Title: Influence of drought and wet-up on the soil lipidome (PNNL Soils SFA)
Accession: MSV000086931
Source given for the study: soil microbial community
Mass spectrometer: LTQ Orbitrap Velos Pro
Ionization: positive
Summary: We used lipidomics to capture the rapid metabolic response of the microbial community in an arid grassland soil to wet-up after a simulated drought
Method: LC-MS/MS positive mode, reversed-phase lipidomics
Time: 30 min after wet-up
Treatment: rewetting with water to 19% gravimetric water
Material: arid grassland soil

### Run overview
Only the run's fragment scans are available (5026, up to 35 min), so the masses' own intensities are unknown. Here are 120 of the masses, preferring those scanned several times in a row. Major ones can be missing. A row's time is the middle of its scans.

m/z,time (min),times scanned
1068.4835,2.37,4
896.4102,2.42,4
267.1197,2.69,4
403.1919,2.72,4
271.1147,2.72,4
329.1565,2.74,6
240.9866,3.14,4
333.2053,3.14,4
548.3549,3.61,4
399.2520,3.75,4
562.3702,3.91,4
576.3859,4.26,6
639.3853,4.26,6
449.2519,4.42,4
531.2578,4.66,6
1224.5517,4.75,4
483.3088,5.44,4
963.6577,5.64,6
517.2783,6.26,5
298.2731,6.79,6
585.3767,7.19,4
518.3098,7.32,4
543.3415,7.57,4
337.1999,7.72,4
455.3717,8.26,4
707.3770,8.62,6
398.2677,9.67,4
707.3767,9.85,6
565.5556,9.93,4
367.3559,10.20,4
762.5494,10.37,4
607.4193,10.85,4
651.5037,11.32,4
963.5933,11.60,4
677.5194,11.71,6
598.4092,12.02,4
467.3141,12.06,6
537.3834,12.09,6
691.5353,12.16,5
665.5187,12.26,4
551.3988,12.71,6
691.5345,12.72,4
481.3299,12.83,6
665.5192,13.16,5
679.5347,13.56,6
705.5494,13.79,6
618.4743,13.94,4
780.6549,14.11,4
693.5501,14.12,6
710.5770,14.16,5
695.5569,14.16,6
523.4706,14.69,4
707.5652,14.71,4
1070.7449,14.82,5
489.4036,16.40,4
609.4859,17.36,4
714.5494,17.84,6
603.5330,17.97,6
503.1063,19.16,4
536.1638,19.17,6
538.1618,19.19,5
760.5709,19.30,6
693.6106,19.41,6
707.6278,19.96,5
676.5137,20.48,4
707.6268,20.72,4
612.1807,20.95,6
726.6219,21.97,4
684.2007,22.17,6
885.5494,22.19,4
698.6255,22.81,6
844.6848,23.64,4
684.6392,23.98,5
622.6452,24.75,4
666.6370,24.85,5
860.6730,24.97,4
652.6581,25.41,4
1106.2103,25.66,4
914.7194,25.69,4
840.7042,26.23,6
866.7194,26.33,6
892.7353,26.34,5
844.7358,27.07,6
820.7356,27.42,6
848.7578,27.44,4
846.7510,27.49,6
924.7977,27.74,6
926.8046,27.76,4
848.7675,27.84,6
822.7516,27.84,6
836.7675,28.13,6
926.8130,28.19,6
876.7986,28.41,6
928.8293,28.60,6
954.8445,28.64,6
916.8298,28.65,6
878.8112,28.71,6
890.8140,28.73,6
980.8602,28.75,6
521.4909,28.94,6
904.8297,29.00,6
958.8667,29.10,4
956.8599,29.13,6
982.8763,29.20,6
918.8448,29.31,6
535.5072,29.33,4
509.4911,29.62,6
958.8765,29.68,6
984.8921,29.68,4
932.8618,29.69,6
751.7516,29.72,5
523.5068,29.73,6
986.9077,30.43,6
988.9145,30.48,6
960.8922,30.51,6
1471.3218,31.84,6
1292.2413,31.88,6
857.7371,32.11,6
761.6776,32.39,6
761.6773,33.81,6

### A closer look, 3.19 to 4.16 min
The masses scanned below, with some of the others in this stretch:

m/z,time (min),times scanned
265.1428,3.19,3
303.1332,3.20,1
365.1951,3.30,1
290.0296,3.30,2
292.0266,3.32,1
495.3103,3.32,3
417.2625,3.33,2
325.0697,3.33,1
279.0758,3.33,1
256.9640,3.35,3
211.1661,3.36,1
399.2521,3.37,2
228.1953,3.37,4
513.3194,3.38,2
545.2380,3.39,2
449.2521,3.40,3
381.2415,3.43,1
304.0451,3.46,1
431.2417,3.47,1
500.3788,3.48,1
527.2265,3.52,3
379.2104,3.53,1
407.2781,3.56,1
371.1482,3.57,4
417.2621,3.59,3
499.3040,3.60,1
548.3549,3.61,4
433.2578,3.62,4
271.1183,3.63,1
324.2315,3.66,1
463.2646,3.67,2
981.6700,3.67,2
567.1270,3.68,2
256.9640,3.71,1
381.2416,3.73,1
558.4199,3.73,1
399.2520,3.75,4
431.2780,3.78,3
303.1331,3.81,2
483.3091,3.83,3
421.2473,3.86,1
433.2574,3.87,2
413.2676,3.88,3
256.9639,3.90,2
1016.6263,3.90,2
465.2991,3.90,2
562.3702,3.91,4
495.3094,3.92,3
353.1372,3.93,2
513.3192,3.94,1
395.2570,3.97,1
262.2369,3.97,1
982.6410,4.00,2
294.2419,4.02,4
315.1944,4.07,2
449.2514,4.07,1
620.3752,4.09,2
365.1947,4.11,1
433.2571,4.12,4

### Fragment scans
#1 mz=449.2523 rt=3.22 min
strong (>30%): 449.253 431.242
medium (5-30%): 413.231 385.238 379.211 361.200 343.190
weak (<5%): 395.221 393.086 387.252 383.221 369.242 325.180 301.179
Ion C25H37O7+, likely [M+H]+ of C25H36O7; structure open. Estimated probability 0.92.
Peaks:
- 449.253 = precursor
- 431.242 = C25H35O6+ (loss of H2O)
- 413.231 = C25H33O5+ (loss of 2 H2O)
- 395.221 = C25H31O4+ (loss of 3 H2O)
- 387.252 = C24H35O4+ (loss of CH2O3)
- 385.238 = C24H33O4+ (loss of CH2O2 + H2O)
- 383.221 = C24H31O4+
- 379.211 = C21H31O6+ (loss of C4H6O)
- 369.242 = C24H33O3+ (loss of CH4O4)
- 361.200 = C21H29O5+ (loss of C4H8O2)
- 343.190 = C21H27O4+
- 301.179 = C19H25O3+

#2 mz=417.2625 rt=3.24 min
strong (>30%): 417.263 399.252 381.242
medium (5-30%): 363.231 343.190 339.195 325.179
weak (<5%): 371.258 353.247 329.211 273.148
Ion formula C25H37O5+; adduct and structure open. Estimated probability 0.98.
Peaks:
- 417.263 = precursor
- 399.252 = C25H35O4+ (loss of H2O)
- 381.242 = C25H33O3+ (loss of 2 H2O)
- 363.231 = C25H31O2+ (loss of 3 H2O)
- 343.190 = C21H27O4+ (loss of C4H10O)
- 339.195 = C22H27O3+
- 329.211 = C21H29O3+ (loss of C4H8O2)

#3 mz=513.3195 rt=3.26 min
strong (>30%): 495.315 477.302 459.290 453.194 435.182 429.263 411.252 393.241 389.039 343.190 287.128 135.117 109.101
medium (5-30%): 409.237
Ion C31H45O6+, likely [M+H]+ of C31H44O6; structure open. Estimated probability 0.92.
Peaks:
- 429.263 = C26H37O5+ (loss of C5H8O)
- 411.252 = C26H35O4+
- 409.237 = C26H33O4+
- 393.241 = C26H33O3+
- 343.190 = C21H27O4+
- 287.128 = C17H19O4+
- 135.117 = C10H15+
- 109.101 = C8H13+

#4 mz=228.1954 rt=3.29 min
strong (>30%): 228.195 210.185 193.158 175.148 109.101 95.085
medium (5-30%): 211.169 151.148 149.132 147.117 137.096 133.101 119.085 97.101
Ion formula C13H26NO2+; adduct and structure open. Estimated probability 1.00. Likely class: Fatty Acyls.
Peaks:
- 228.195 = precursor
- 211.169 = C13H23O2+ (loss of NH3)
- 210.185 = C13H24NO+ (loss of H2O)
- 193.158 = C13H21O+ (loss of H2O + NH3)
- 175.148 = C13H19+ (loss of 2 H2O + NH3)
- 151.148 = C11H19+ (loss of C2H7NO2)
- 149.132 = C11H17+
- 147.117 = C11H15+
- 133.101 = C10H13+
- 119.085 = C9H11+
- 109.101 = C8H13+
- 97.101 = C7H13+
- 95.085 = C7H11+

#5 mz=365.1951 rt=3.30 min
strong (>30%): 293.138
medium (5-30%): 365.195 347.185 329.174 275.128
Ion C20H29O6+, likely [M+H]+ of C20H28O6; structure open. Estimated probability 0.93.
Peaks:
- 365.195 = precursor
- 347.185 = C20H27O5+ (loss of H2O)
- 329.174 = C20H25O4+ (loss of 2 H2O)
- 293.138 = C16H21O5+ (loss of C4H8O)
- 275.128 = C16H19O4+ (loss of C4H10O2)

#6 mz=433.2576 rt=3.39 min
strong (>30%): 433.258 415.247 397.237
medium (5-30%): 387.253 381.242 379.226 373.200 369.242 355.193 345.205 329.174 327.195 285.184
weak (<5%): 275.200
Ion formula C25H37O6+; adduct and structure open. Estimated probability 0.99.
Peaks:
- 433.258 = precursor
- 415.247 = C25H35O5+ (loss of H2O)
- 397.237 = C25H33O4+ (loss of 2 H2O)
- 387.253 = C24H35O4+ (loss of CH2O2)
- 379.226 = C25H31O3+ (loss of 3 H2O)
- 373.200 = C22H29O5+ (loss of C3H8O)
- 369.242 = C24H33O3+ (loss of CH2O2 + H2O)
- 345.205 = C21H29O4+ (loss of C4H8O2)
- 329.174 = C20H25O4+
- 327.195 = C21H27O3+
- 285.184 = C19H25O2+
- 275.200 = C18H27O2+

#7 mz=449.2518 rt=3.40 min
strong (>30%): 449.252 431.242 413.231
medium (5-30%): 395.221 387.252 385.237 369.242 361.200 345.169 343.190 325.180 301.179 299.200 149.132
Ion C25H37O7+, likely [M+H]+ of C25H36O7; structure open. Estimated probability 0.95.
Peaks:
- 449.252 = precursor
- 431.242 = C25H35O6+ (loss of H2O)
- 413.231 = C25H33O5+ (loss of 2 H2O)
- 395.221 = C25H31O4+ (loss of 3 H2O)
- 387.252 = C24H35O4+ (loss of CH2O3)
- 385.237 = C24H33O4+ (loss of CH2O2 + H2O)
- 369.242 = C24H33O3+ (loss of CH4O4)
- 361.200 = C21H29O5+ (loss of C4H8O2)
- 345.169 = C20H25O5+
- 343.190 = C21H27O4+
- 301.179 = C19H25O3+
- 299.200 = C20H27O2+
- 149.132 = C11H17+

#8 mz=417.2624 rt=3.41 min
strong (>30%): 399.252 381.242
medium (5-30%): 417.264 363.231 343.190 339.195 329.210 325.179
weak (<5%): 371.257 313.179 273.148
Ion C25H37O5+, likely [M+H]+ of C25H36O5; structure open. Estimated probability 0.95.
Peaks:
- 417.264 = precursor
- 399.252 = C25H35O4+ (loss of H2O)
- 381.242 = C25H33O3+ (loss of 2 H2O)
- 363.231 = C25H31O2+ (loss of 3 H2O)
- 343.190 = C21H27O4+ (loss of C4H10O)
- 339.195 = C22H27O3+
- 329.210 = C21H29O3+ (loss of C4H8O2)
- 273.148 = C17H21O3+
Candidates for C25H36O5 [M+H]+, with the chance of each:
- CC(C)=CCC12CC3C(CC(C(C)(C)O)C3(C)C)(C(=O)C(C(=O)C(C)C)C1=O)C2=O, p=31%
- Bipolarin D, CC(C)=CC1CC(C)C2(CCC3(C)CC4C(C(=O)CC4(C)O)C(C(=O)O)=CCC32)O1, p=3%
- not listed, p=66%

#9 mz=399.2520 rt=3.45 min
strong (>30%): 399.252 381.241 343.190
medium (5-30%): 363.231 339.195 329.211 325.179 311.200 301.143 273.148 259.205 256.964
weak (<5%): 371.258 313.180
Comes out with scan 8, and together they fit one molecule, C25H36O5, as [M+H]+ there and [M+H-H2O]+ here. That would make the ion C25H35O4+.
Peaks:
- 399.252 = precursor
- 381.241 = C25H33O3+ (loss of H2O)
- 371.258 = C24H35O3+ (loss of CO)
- 363.231 = C25H31O2+ (loss of 2 H2O)
- 343.190 = C21H27O4+ (loss of C4H8)
- 339.195 = C22H27O3+ (loss of C3H8O)
- 329.211 = C21H29O3+ (loss of C4H6O)
- 325.179 = C21H25O3+ (loss of C4H10O)
- 313.180 = C20H25O3+ (loss of C5H10O)
- 311.200 = C21H27O2+ (loss of C4H8O2)
- 301.143 = C18H21O4+ (loss of C7H14)
- 273.148 = C17H21O3+
- 259.205 = C18H27O+

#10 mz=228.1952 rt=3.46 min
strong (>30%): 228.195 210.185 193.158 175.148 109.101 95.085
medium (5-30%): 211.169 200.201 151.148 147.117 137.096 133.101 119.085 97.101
Ion formula C13H26NO2+; adduct and structure open. Estimated probability 1.00. Likely class: Fatty Acyls.
Peaks:
- 228.195 = precursor
- 211.169 = C13H23O2+ (loss of NH3)
- 210.185 = C13H24NO+ (loss of H2O)
- 200.201 = C12H26NO+ (loss of CO)
- 193.158 = C13H21O+ (loss of H2O + NH3)
- 175.148 = C13H19+ (loss of 2 H2O + NH3)
- 151.148 = C11H19+ (loss of C2H7NO2)
- 147.117 = C11H15+
- 133.101 = C10H13+
- 119.085 = C9H11+
- 109.101 = C8H13+
- 97.101 = C7H13+
- 95.085 = C7H11+

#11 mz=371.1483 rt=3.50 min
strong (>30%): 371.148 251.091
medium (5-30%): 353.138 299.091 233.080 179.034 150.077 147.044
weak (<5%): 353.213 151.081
Ion formula C21H23O6+; adduct and structure open. Estimated probability 1.00.
Peaks:
- 371.148 = precursor
- 353.138 = C21H21O5+ (loss of H2O)
- 299.091 = C17H15O5+ (loss of C4H8O)
- 251.091 = C13H15O5+
- 233.080 = C13H13O4+
- 179.034 = C9H7O4+
- 147.044 = C9H7O2+

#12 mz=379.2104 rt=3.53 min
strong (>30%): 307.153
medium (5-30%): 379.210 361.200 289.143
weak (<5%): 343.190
Ion formula C21H31O6+; adduct and structure open. Estimated probability 1.00.
Peaks:
- 379.210 = precursor
- 361.200 = C21H29O5+ (loss of H2O)
- 343.190 = C21H27O4+ (loss of 2 H2O)
- 307.153 = C17H23O5+ (loss of C4H8O)
- 289.143 = C17H21O4+ (loss of C4H10O2)

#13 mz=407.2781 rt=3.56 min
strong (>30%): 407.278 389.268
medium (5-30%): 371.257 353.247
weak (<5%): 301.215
Ion formula C24H39O5+; adduct and structure open. Estimated probability 0.99. Likely class: Prenol lipids.
Peaks:
- 407.278 = precursor
- 389.268 = C24H37O4+ (loss of H2O)
- 371.257 = C24H35O3+ (loss of 2 H2O)
- 353.247 = C24H33O2+ (loss of 3 H2O)

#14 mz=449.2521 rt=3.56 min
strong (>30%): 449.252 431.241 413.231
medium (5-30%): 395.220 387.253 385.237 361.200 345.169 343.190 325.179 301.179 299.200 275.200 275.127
Ion C25H37O7+, likely [M+H]+ of C25H36O7; structure open. Estimated probability 0.95.
Peaks:
- 449.252 = precursor
- 431.241 = C25H35O6+ (loss of H2O)
- 413.231 = C25H33O5+ (loss of 2 H2O)
- 395.220 = C25H31O4+ (loss of 3 H2O)
- 387.253 = C24H35O4+ (loss of CH2O3)
- 385.237 = C24H33O4+ (loss of CH2O2 + H2O)
- 361.200 = C21H29O5+ (loss of C4H8O2)
- 345.169 = C20H25O5+
- 343.190 = C21H27O4+
- 301.179 = C19H25O3+
- 299.200 = C20H27O2+
- 275.200 = C18H27O2+
- 275.127 = C16H19O4+

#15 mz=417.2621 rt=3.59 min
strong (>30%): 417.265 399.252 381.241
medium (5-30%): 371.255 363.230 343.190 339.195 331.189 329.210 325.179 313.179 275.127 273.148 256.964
Ion formula C25H37O5+; adduct and structure open. Estimated probability 0.98.
Peaks:
- 417.265 = precursor
- 399.252 = C25H35O4+ (loss of H2O)
- 381.241 = C25H33O3+ (loss of 2 H2O)
- 371.255 = C24H35O3+ (loss of CH2O2)
- 363.230 = C25H31O2+ (loss of 3 H2O)
- 343.190 = C21H27O4+ (loss of C4H10O)
- 339.195 = C22H27O3+
- 331.189 = C20H27O4+ (loss of C5H10O)
- 329.210 = C21H29O3+ (loss of C4H8O2)
- 313.179 = C20H25O3+
- 275.127 = C16H19O4+
- 273.148 = C17H21O3+

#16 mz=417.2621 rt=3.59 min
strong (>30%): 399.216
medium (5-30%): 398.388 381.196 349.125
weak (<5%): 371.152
Ion formula C25H37O5+; adduct and structure open. This scan alone may not settle the call. Much of the strong signal is not assigned to this ion.

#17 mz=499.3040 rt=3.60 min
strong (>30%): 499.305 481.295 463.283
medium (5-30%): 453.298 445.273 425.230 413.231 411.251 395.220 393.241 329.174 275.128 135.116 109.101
Ion formula C30H43O6+; adduct and structure open. Estimated probability 1.00.
Peaks:
- 499.305 = precursor
- 481.295 = C30H41O5+ (loss of H2O)
- 463.283 = C30H39O4+ (loss of 2 H2O)
- 453.298 = C29H41O4+ (loss of CH2O2)
- 445.273 = C30H37O3+ (loss of 3 H2O)
- 425.230 = C26H33O5+ (loss of C4H10O)
- 413.231 = C25H33O5+ (loss of C5H10O)
- 411.251 = C26H35O4+ (loss of C4H8O2)
- 395.220 = C25H31O4+
- 393.241 = C26H33O3+
- 329.174 = C20H25O4+
- 275.128 = C16H19O4+
- 135.116 = C10H15+
- 109.101 = C8H13+

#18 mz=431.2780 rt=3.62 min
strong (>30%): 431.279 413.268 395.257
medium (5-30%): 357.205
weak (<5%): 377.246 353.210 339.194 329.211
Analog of Ganoderic Acid C2 (CC(CC(=O)CC(C)C1CC(O)C2(C)C3=C(C(=O)CC12C)C1(C)CCC(O)C(C)(C)C1CC3O)C(=O)O); mass difference -88.0524, -C4H8O2. (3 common, 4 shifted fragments) Likely C26H38O5, observed as [M+H]+. The scaffold is a hypothesis.
Peaks:
- 431.279 = precursor
- 413.268 = C26H37O4+ (loss of H2O)
- 395.257 = C26H35O3+ (loss of 2 H2O)
- 377.246 = C26H33O2+ (loss of 3 H2O)
- 357.205 = C22H29O4+ (loss of C4H10O)
- 353.210 = C23H29O3+

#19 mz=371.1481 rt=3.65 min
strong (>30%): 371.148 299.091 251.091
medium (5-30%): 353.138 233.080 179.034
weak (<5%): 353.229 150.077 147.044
Ion formula C21H23O6+; adduct and structure open. Estimated probability 1.00.
Peaks:
- 371.148 = precursor
- 353.138 = C21H21O5+ (loss of H2O)
- 299.091 = C17H15O5+ (loss of C4H8O)
- 251.091 = C13H15O5+
- 233.080 = C13H13O4+
- 179.034 = C9H7O4+
- 147.044 = C9H7O2+

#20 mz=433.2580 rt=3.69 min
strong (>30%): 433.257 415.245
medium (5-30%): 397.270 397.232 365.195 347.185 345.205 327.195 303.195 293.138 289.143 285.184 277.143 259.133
Ion C25H37O6+, likely [M+H]+ of C25H36O6; structure open. Estimated probability 0.90.
Peaks:
- 433.257 = precursor
- 415.245 = C25H35O5+ (loss of H2O)
- 365.195 = C20H29O6+ (loss of C5H8)
- 347.185 = C20H27O5+ (loss of C5H10O)
- 345.205 = C21H29O4+ (loss of C4H8O2)
- 327.195 = C21H27O3+
- 303.195 = C19H27O3+
- 293.138 = C16H21O5+
- 289.143 = C17H21O4+
- 285.184 = C19H25O2+
- 277.143 = C16H21O4+
- 259.133 = C16H19O3+
Candidates for C25H36O6 [M+H]+, with the chance of each:
- Colupdox a, CC(C)=CCC12CC(C(C)(C)O)OC1=C(CC1OC1(C)C)C(O)=C(C(=O)C(C)C)C2=O, p=10%
- not listed, p=90%

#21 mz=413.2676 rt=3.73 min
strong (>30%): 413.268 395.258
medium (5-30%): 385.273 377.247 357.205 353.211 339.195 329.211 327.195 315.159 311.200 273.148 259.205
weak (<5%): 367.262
Ion formula C26H37O4+; adduct and structure open. Estimated probability 0.99.
Peaks:
- 413.268 = precursor
- 395.258 = C26H35O3+ (loss of H2O)
- 385.273 = C25H37O3+ (loss of CO)
- 377.247 = C26H33O2+ (loss of 2 H2O)
- 367.262 = C25H35O2+ (loss of CH2O2)
- 357.205 = C22H29O4+ (loss of C4H8)
- 353.211 = C23H29O3+ (loss of C3H8O)
- 339.195 = C22H27O3+ (loss of C4H10O)
- 329.211 = C21H29O3+ (loss of C5H8O)
- 327.195 = C21H27O3+ (loss of C5H10O)
- 315.159 = C19H23O4+ (loss of C7H14)
- 311.200 = C21H27O2+
- 273.148 = C17H21O3+
- 259.205 = C18H27O+

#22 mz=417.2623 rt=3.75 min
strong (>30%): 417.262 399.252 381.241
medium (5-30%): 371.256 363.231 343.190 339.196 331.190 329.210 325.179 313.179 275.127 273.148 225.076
Ion formula C25H37O5+; adduct and structure open. Estimated probability 0.98.
Peaks:
- 417.262 = precursor
- 399.252 = C25H35O4+ (loss of H2O)
- 381.241 = C25H33O3+ (loss of 2 H2O)
- 371.256 = C24H35O3+ (loss of CH2O2)
- 363.231 = C25H31O2+ (loss of 3 H2O)
- 343.190 = C21H27O4+ (loss of C4H10O)
- 339.196 = C22H27O3+
- 331.190 = C20H27O4+ (loss of C5H10O)
- 329.210 = C21H29O3+ (loss of C4H8O2)
- 313.179 = C20H25O3+
- 275.127 = C16H19O4+
- 273.148 = C17H21O3+
- 225.076 = C11H13O5+

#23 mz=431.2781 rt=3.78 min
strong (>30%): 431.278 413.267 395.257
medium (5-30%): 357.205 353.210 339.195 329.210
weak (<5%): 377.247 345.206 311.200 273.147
Ion formula C26H39O5+; adduct and structure open. Estimated probability 1.00.
Peaks:
- 431.278 = precursor
- 413.267 = C26H37O4+ (loss of H2O)
- 395.257 = C26H35O3+ (loss of 2 H2O)
- 357.205 = C22H29O4+ (loss of C4H10O)
- 353.210 = C23H29O3+
- 329.210 = C21H29O3+
- 273.147 = C17H21O3+

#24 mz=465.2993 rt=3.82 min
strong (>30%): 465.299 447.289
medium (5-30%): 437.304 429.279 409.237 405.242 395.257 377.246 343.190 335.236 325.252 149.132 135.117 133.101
Ion formula C30H41O4+; adduct and structure open. Estimated probability 0.92.
Peaks:
- 465.299 = precursor
- 447.289 = C30H39O3+ (loss of H2O)
- 437.304 = C29H41O3+ (loss of CO)
- 429.279 = C30H37O2+ (loss of 2 H2O)
- 409.237 = C26H33O4+ (loss of C4H8)
- 405.242 = C27H33O3+ (loss of C3H8O)
- 395.257 = C26H35O3+ (loss of C4H6O)
- 377.246 = C26H33O2+ (loss of C4H8O2)
- 343.190 = C21H27O4+
- 335.236 = C24H31O+
- 325.252 = C23H33O+
- 149.132 = C11H17+
- 135.117 = C10H15+
- 133.101 = C10H13+

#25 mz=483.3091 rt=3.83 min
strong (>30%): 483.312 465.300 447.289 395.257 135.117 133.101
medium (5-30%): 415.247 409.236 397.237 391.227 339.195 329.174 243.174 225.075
Ion formula C30H43O5+; adduct and structure open. Estimated probability 1.00.
Peaks:
- 483.312 = precursor
- 465.300 = C30H41O4+ (loss of H2O)
- 447.289 = C30H39O3+ (loss of 2 H2O)
- 415.247 = C25H35O5+ (loss of C5H8)
- 409.236 = C26H33O4+ (loss of C4H10O)
- 397.237 = C25H33O4+ (loss of C5H10O)
- 395.257 = C26H35O3+ (loss of C4H8O2)
- 339.195 = C22H27O3+
- 329.174 = C20H25O4+
- 243.174 = C17H23O+
- 225.075 = C11H13O5+
- 135.117 = C10H15+
- 133.101 = C10H13+

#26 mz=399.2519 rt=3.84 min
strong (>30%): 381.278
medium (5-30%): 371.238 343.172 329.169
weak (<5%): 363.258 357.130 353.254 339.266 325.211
Ion formula C25H35O4+; adduct and structure open. This scan alone may not settle the call. Much of the strong signal is not assigned to this ion.

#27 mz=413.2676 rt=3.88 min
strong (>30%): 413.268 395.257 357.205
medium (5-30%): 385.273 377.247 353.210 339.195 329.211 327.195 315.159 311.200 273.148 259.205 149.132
Ion formula C26H37O4+; adduct and structure open. Estimated probability 0.99.
Peaks:
- 413.268 = precursor
- 395.257 = C26H35O3+ (loss of H2O)
- 385.273 = C25H37O3+ (loss of CO)
- 377.247 = C26H33O2+ (loss of 2 H2O)
- 357.205 = C22H29O4+ (loss of C4H8)
- 353.210 = C23H29O3+ (loss of C3H8O)
- 339.195 = C22H27O3+ (loss of C4H10O)
- 329.211 = C21H29O3+ (loss of C5H8O)
- 327.195 = C21H27O3+ (loss of C5H10O)
- 315.159 = C19H23O4+ (loss of C7H14)
- 311.200 = C21H27O2+
- 273.148 = C17H21O3+
- 259.205 = C18H27O+
- 149.132 = C11H17+

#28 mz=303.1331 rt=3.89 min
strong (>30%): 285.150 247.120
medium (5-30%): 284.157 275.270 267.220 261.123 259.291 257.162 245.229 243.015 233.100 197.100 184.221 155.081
Ion formula probably C16H19N2O4+. This scan alone may not settle the call. Much of the strong signal is not assigned to this ion.

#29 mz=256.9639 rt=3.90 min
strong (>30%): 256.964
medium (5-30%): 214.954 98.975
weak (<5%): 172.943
Reads as inorganic or metal-containing ion. Estimated probability 0.80.

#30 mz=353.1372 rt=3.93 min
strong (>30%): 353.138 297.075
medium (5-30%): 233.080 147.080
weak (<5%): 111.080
Ion C21H21O5+, likely [M+H]+ of C21H20O5; structure open. Estimated probability 0.97.
Peaks:
- 353.138 = precursor
- 297.075 = C17H13O5+ (loss of C4H8)
- 233.080 = C13H13O4+
- 147.080 = C10H11O+
- 111.080 = C7H11O+
Candidates for C21H20O5 [M+H]+, with the chance of each:
- Gancaonin G, COc1cc2occ(-c3ccc(O)cc3)c(=O)c2c(O)c1CC=C(C)C, p=18%
- COc1cc(O)c2c(=O)c(-c3ccc(O)cc3)coc2c1CC=C(C)C, p=4%
- not listed, p=78%

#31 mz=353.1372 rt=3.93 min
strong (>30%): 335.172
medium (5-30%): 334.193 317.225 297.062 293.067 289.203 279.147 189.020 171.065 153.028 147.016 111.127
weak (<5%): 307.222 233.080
Ion formula C21H21O5+; adduct and structure open. This scan alone may not settle the call. Much of the strong signal is not assigned to this ion.

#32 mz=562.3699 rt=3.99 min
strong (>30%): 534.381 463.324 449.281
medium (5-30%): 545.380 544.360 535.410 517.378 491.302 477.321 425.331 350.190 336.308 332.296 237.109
Ion formula probably C28H48N7O5+. This scan alone may not settle the call.

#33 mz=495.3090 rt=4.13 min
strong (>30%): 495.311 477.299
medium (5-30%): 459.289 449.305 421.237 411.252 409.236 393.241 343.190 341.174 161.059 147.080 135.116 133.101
The ion is best explained as C31H43O5+.
Peaks:
- 495.311 = precursor
- 477.299 = C31H41O4+ (loss of H2O)
- 459.289 = C31H39O3+ (loss of 2 H2O)
- 449.305 = C30H41O3+ (loss of CH2O2)
- 421.237 = C27H33O4+ (loss of C4H10O)
- 411.252 = C26H35O4+ (loss of C5H8O)
- 409.236 = C26H33O4+ (loss of C5H10O)
- 393.241 = C26H33O3+
- 343.190 = C21H27O4+
- 341.174 = C21H25O4+
- 161.059 = C10H9O2+
- 147.080 = C10H11O+
- 135.116 = C10H15+
- 133.101 = C10H13+

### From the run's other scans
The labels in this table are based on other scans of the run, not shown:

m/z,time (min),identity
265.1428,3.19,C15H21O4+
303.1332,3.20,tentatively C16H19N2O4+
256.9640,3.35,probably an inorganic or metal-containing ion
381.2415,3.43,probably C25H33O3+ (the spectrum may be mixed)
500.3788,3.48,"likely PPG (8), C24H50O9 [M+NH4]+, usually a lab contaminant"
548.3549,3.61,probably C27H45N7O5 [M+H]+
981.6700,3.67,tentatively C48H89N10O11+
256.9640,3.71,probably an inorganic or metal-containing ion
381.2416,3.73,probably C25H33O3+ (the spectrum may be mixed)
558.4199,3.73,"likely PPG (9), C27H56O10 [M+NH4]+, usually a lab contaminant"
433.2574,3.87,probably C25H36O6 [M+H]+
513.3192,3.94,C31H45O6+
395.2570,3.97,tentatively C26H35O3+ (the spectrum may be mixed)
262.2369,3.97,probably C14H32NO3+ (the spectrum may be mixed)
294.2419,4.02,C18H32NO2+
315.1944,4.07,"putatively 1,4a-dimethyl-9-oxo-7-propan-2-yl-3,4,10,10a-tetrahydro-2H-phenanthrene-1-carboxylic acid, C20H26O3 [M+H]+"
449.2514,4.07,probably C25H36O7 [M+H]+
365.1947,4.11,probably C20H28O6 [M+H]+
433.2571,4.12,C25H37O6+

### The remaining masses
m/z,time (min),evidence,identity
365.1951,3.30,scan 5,probably C20H28O6 [M+H]+
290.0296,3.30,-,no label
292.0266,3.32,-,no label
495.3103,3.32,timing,probably [M+H-H2O]+ of the molecule that gives 513.3194 (C31H44O6)
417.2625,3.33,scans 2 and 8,probably C25H36O5 [M+H]+
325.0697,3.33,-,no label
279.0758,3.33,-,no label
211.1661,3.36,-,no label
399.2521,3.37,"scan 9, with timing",probably [M+H-H2O]+ of the molecule that gives 417.2625 (C25H36O5)
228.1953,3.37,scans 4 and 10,C13H26NO2+
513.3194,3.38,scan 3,probably C31H44O6 [M+H]+
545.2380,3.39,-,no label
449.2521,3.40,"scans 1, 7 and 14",probably C25H36O7 [M+H]+
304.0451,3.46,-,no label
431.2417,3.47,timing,probably [M+H-H2O]+ of the molecule that gives 449.2521 (C25H36O7)
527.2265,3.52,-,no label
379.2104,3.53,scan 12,C21H31O6+
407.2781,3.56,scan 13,C24H39O5+
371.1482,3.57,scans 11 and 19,C21H23O6+
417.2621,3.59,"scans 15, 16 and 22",C25H37O5+
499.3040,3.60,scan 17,C30H43O6+
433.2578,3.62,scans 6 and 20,probably C25H36O6 [M+H]+
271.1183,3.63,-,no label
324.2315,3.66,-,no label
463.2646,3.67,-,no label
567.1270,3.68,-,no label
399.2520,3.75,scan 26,probably C25H35O4+ (the spectrum may be mixed)
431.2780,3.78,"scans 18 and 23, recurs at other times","probably C26H38O5 [M+H]+ (perhaps background, or a peak's tail)"
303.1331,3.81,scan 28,tentatively C16H19N2O4+ (the spectrum may be mixed)
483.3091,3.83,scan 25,C30H43O5+
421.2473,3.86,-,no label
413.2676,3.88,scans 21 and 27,C26H37O4+
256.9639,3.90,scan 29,probably an inorganic or metal-containing ion
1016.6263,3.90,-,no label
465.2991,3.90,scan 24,C30H41O4+
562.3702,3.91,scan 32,tentatively C28H48N7O5+
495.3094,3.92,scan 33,C31H43O5+
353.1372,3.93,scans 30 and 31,probably C21H20O5 [M+H]+
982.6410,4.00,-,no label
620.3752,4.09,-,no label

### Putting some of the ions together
- At 3.33 min, 2 masses probably come from one molecule, C25H36O5: 417.2625 [M+H]+ and 399.2521 [M+H-H2O]+.
- At 3.38 min, 2 masses probably come from one molecule, C31H44O6: 513.3194 [M+H]+ and 495.3103 [M+H-H2O]+.
- At 3.40 min, 2 masses probably come from one molecule, C25H36O7: 449.2521 [M+H]+ and 431.2417 [M+H-H2O]+.